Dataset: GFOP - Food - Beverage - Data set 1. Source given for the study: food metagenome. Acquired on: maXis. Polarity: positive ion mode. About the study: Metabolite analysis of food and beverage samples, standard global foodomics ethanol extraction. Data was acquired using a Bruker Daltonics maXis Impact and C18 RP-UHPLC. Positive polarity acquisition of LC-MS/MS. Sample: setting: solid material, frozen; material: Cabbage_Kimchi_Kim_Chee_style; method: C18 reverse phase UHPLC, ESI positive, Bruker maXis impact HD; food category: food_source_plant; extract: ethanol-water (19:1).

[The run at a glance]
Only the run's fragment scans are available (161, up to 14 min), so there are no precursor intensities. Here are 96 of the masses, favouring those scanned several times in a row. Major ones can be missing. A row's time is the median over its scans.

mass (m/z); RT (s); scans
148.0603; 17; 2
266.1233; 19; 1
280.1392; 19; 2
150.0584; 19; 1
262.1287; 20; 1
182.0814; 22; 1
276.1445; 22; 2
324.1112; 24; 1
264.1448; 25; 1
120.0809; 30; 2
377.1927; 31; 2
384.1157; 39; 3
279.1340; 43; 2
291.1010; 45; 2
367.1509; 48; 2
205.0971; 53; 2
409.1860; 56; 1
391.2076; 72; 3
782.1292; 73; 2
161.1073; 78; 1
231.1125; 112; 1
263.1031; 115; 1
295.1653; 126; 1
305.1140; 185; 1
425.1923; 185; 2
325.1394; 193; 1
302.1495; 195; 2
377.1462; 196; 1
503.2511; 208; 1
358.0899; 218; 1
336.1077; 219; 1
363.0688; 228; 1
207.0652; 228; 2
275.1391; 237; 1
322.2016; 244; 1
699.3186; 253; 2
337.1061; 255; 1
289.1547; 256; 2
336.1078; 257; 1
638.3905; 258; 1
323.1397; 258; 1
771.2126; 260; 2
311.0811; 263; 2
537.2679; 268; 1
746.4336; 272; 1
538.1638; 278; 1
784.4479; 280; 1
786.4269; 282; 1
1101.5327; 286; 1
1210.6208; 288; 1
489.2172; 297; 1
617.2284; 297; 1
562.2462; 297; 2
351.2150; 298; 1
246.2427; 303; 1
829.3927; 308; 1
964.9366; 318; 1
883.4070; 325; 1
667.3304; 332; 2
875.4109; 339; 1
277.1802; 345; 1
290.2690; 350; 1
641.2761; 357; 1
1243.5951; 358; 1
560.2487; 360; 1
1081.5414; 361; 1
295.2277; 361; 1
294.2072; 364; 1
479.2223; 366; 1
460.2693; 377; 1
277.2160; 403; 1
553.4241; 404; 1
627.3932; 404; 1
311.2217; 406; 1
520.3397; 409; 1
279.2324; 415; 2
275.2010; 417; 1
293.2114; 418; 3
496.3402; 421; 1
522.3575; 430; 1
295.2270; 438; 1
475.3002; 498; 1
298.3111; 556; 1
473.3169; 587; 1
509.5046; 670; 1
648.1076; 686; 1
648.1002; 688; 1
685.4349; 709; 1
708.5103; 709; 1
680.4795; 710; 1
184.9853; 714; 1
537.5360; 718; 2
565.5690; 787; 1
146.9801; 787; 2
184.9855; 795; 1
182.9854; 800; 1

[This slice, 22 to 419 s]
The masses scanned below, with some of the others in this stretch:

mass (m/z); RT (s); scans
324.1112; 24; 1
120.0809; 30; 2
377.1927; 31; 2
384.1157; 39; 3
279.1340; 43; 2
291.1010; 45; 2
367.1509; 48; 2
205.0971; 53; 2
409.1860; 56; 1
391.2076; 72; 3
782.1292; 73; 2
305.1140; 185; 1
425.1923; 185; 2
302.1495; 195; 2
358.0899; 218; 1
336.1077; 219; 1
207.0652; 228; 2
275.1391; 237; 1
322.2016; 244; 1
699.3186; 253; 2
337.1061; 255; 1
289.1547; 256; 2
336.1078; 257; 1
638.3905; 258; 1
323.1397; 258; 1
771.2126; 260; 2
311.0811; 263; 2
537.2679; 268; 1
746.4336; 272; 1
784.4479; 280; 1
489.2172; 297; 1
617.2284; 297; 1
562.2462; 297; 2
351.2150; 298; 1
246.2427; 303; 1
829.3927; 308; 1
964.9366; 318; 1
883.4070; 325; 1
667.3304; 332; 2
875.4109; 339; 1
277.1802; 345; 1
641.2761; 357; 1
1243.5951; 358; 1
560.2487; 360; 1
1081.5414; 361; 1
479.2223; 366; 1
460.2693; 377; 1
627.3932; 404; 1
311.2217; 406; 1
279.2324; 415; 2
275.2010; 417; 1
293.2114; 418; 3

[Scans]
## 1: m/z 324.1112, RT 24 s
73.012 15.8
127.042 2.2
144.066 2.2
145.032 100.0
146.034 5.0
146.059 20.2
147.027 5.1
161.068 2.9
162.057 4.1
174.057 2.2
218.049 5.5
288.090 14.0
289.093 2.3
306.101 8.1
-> Ion C12H22NO7S+, likely [M+H]+ of C12H21NO7S; structure open. Likely class: Carboxylic acids and derivatives.
Peaks:
  73.012: C3H5S+
  145.032: C6H9O2S+
  146.059: C9H8NO+
  147.027: C9H7S+
  162.057: C6H12NO2S+
  218.049: C8H12NO4S+
  288.090: C12H18NO5S+ (2 H2O lost)
  306.101: C12H20NO6S+ (H2O lost)

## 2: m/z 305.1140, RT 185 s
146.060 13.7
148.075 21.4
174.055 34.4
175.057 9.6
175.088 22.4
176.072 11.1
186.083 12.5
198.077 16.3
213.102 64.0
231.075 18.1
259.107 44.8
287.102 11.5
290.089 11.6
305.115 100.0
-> Precursor loses H2O to 287.102, C5H7NO3 to 176.072.

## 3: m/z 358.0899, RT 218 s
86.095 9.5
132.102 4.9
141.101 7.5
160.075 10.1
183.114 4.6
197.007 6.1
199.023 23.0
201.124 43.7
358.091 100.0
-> Composition C16H17NNaO7+; not identified further. This ion alone may not settle the call.

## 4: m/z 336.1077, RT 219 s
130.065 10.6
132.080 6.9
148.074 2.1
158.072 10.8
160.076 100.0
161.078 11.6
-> Composition C16H18NO7+; not identified further.
Peaks:
  130.065: C9H8N+
  132.080: C9H10N+
  158.072: C11H10O+•
  160.076: C10H10NO+

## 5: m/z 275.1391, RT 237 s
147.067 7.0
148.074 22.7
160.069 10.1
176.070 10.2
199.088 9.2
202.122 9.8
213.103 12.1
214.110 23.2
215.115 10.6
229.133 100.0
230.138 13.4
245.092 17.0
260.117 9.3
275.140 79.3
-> Ranked ion formulas (unconfirmed): C15H19N2O3+ 0.96. Top candidate: [M+H]+ of C15H18N2O3. If C15H19N2O3+: fragment formulas: 245.092 C13H13N2O3+, 229.133 C14H17N2O+, 213.103 C13H13N2O+, 202.122 C13H16NO+. Precursor loses CH2O2 to 229.133.

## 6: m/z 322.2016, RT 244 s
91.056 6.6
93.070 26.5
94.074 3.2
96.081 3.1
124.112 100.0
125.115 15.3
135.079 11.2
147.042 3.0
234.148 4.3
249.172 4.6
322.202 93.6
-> Ion C18H28NO4+, likely [M+H]+ of C18H27NO4; structure open.
Peaks:
  93.070: C7H9+
  124.112: C8H14N+
  234.148: C14H20NO2+ (C4H8O2 lost)
  322.202: C18H28NO4+ precursor

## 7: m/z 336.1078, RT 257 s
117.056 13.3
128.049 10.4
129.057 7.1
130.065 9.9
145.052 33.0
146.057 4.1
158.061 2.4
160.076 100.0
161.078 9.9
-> Composition C16H18NO7+; not identified further.
Peaks:
  128.049: C9H6N+
  130.065: C9H8N+
  145.052: C9H7NO+•
  160.076: C10H10NO+

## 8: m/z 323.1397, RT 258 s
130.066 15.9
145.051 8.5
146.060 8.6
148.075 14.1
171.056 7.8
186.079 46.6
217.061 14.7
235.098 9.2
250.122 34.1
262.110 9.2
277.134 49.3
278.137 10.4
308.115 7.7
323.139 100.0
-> Ion C19H19N2O3+, likely [M+H]+ of C19H18N2O3; structure open.
Peaks:
  130.066: C9H8N+
  145.051: C9H7NO+•
  146.060: C9H8NO+
  171.056: C10H7N2O+
  186.079: C11H10N2O+•
  217.061: C11H9N2O3+
  235.098: C16H13NO+•
  250.122: C17H16NO+ (C2H3NO2 lost)
  262.110: C17H14N2O+•
  277.134: C18H17N2O+ (CH2O2 lost)
  308.115: C18H16N2O3+•
  323.139: C19H19N2O3+ precursor

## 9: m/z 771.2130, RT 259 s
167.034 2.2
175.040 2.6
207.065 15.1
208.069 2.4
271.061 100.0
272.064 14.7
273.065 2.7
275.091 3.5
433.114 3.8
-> Composition C37H39O18+; not identified further. Likely class: Flavonoids.
Peaks:
  207.065: C11H11O4+
  271.061: C15H11O5+

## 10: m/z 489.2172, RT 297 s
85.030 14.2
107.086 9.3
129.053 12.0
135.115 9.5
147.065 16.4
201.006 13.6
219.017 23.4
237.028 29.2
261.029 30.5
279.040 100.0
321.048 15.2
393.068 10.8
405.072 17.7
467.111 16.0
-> Small ions: 107.086 C8H11+.

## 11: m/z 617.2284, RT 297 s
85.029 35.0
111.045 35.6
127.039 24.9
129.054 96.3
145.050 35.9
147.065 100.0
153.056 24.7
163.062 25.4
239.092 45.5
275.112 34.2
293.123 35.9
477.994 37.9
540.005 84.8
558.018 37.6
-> Composition C24H41O18+; not identified further.
Peaks:
  85.029: C4H5O2+
  111.045: C6H7O2+
  127.039: C6H7O3+
  129.054: C6H9O3+
  145.050: C6H9O4+
  147.065: C6H11O4+
  239.092: C12H15O5+
  275.112: C12H19O7+
  293.123: C12H21O8+

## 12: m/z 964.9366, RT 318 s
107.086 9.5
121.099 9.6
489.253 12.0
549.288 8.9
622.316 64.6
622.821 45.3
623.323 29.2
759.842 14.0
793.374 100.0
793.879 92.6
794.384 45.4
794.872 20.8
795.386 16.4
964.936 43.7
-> Small ions: 107.086 C8H11+.

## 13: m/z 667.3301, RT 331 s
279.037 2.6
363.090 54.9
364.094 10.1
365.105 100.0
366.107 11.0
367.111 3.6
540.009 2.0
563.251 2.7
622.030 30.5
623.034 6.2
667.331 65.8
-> Ion C32H52NaO13+, likely [M+Na]+ of C32H52O13; structure open.
Peaks:
  363.090: C12H20NaO11+
  365.105: C12H22NaO11+
  667.331: C32H52NaO13+ precursor

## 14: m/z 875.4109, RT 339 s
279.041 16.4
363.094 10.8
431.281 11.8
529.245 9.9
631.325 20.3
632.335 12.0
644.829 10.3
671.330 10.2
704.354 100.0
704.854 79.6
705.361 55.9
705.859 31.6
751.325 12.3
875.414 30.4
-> Unknown.

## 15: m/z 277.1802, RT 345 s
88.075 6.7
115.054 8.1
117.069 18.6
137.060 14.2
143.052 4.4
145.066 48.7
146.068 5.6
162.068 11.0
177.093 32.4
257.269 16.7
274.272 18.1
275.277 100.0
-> Composition C17H25O3+; not identified further. This scan alone may not settle the call.

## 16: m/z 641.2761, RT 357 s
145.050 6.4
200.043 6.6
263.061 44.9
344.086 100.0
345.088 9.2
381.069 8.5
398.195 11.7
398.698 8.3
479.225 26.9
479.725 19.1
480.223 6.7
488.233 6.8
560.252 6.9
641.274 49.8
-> Precursor loses C6H10O5 to 479.225.

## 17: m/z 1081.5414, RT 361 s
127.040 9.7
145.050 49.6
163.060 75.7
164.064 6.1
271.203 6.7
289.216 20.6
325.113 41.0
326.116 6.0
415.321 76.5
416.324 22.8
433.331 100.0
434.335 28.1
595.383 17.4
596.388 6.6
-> Composition C51H85O24+; not identified further. Likely class: Steroids and steroid derivatives.
Peaks:
  127.040: C6H7O3+
  145.050: C6H9O4+
  163.060: C6H11O5+
  289.216: C19H29O2+
  325.113: C12H21O10+
  415.321: C27H43O3+
  433.331: C27H45O4+
  595.383: C33H55O9+

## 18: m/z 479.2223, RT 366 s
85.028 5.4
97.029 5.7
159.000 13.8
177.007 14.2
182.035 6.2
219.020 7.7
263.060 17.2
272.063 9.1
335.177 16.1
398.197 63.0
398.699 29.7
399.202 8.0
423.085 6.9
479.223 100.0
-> Small ions: 97.029 C5H5O2+, 85.028 C4H5O2+.

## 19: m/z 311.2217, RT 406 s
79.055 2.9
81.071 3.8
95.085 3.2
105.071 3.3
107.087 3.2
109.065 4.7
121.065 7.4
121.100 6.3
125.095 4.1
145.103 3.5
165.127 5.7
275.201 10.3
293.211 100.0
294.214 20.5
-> Composition C18H31O4+; not identified further.
Peaks:
  109.065: C7H9O+
  121.065: C8H9O+
  125.095: C8H13O+
  165.127: C11H17O+
  275.201: C18H27O2+ (2 H2O lost)
  293.211: C18H29O3+ (H2O lost)

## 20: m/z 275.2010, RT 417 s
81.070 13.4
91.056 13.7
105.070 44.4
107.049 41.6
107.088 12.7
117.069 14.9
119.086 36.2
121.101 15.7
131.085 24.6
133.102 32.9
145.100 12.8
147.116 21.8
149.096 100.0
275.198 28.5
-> Composition C18H27O2+; not identified further.
Peaks:
  81.070: C6H9+
  105.070: C8H9+
  107.049: C7H7O+
  117.069: C9H9+
  119.086: C9H11+
  121.101: C9H13+
  131.085: C10H11+
  133.102: C10H13+
  147.116: C11H15+
  149.096: C10H13O+
  275.198: C18H27O2+ precursor

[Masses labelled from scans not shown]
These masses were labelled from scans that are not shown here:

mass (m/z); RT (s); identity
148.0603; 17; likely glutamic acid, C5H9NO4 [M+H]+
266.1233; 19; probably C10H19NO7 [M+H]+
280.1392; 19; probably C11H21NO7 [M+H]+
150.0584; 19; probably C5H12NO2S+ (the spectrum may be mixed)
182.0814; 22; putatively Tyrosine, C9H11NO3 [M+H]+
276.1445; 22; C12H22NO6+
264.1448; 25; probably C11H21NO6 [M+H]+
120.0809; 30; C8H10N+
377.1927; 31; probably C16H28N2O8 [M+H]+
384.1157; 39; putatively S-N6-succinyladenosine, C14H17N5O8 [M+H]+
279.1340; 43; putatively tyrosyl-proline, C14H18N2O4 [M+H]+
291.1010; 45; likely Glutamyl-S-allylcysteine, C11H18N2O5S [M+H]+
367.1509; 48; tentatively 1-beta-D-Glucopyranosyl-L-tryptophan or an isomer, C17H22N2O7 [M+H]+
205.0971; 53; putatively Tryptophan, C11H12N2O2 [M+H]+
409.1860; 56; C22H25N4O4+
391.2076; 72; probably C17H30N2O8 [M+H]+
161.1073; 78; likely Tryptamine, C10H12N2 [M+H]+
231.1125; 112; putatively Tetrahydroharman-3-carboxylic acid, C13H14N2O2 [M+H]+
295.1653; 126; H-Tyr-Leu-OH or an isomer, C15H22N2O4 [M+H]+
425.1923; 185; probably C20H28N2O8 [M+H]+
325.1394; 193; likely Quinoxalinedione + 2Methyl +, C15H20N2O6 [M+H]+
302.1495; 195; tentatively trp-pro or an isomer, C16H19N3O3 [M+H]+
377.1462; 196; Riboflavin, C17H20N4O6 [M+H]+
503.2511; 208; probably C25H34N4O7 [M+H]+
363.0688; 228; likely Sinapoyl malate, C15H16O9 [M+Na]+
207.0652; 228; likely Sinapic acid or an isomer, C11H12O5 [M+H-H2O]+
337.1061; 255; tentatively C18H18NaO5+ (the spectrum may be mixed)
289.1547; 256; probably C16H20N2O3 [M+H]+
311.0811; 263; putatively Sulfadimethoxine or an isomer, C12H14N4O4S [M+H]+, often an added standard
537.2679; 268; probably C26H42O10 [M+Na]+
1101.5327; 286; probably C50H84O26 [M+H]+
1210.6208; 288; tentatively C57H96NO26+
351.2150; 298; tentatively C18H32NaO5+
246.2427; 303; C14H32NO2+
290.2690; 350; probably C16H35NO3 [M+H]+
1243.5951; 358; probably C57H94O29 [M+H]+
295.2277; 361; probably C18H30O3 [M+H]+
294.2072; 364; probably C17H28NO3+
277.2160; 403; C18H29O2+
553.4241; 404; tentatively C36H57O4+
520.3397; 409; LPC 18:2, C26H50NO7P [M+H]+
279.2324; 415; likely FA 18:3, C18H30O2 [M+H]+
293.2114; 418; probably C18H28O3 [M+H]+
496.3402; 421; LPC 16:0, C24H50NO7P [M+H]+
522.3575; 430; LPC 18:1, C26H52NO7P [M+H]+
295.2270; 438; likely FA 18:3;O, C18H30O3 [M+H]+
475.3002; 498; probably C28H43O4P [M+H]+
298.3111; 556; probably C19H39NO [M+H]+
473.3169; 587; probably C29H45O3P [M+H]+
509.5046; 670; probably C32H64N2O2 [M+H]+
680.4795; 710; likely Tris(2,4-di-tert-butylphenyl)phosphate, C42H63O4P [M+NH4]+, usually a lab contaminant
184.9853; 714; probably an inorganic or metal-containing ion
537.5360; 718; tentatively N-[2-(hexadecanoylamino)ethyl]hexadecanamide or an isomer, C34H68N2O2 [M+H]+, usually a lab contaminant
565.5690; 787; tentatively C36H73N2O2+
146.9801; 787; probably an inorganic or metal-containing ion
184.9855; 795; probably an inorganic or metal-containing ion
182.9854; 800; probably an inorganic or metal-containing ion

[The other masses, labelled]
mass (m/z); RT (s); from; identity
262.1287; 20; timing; probably [M+H-H2O]+ of the molecule that gives 280.1392 (C11H21NO7)
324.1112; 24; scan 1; probably C12H21NO7S [M+H]+
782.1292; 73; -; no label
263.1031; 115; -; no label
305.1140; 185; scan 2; no label
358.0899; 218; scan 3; probably C16H17NNaO7+
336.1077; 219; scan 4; C16H18NO7+
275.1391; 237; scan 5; no label
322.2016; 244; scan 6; probably C18H27NO4 [M+H]+
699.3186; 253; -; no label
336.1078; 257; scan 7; C16H18NO7+
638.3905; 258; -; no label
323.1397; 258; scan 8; probably C19H18N2O3 [M+H]+
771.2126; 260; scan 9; C37H39O18+
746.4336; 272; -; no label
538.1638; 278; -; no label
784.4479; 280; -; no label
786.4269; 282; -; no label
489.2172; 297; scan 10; no label
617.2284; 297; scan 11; C24H41O18+
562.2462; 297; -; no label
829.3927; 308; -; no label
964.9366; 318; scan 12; no label
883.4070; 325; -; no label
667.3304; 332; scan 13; probably C32H52O13 [M+Na]+
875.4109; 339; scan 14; no label
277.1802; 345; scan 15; probably C17H25O3+
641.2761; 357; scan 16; no label
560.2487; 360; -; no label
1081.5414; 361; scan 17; C51H85O24+
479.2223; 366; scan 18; no label
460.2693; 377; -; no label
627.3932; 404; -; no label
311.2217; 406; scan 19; C18H31O4+
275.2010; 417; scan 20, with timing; probably [M+H-H2O]+ of the molecule that gives 293.2114 (C18H28O3)
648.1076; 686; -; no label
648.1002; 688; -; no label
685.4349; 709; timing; probably [M+Na]+ of the molecule that gives 680.4795 (likely Tris(2,4-di-tert-butylphenyl)phosphate), usually a lab contaminant
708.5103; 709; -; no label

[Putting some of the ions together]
- At 19 s, 2 masses probably come from one molecule, C11H21NO7: 280.1392 [M+H]+ and 262.1287 [M+H-H2O]+.
- At 418 s, 2 masses probably come from one molecule, C18H28O3: 293.2114 [M+H]+ and 275.2010 [M+H-H2O]+.
- At 710 s, 2 masses probably come from one molecule, likely Tris(2,4-di-tert-butylphenyl)phosphate (C42H63O4P), usually a lab contaminant: 680.4795 [M+NH4]+ and 685.4349 [M+Na]+.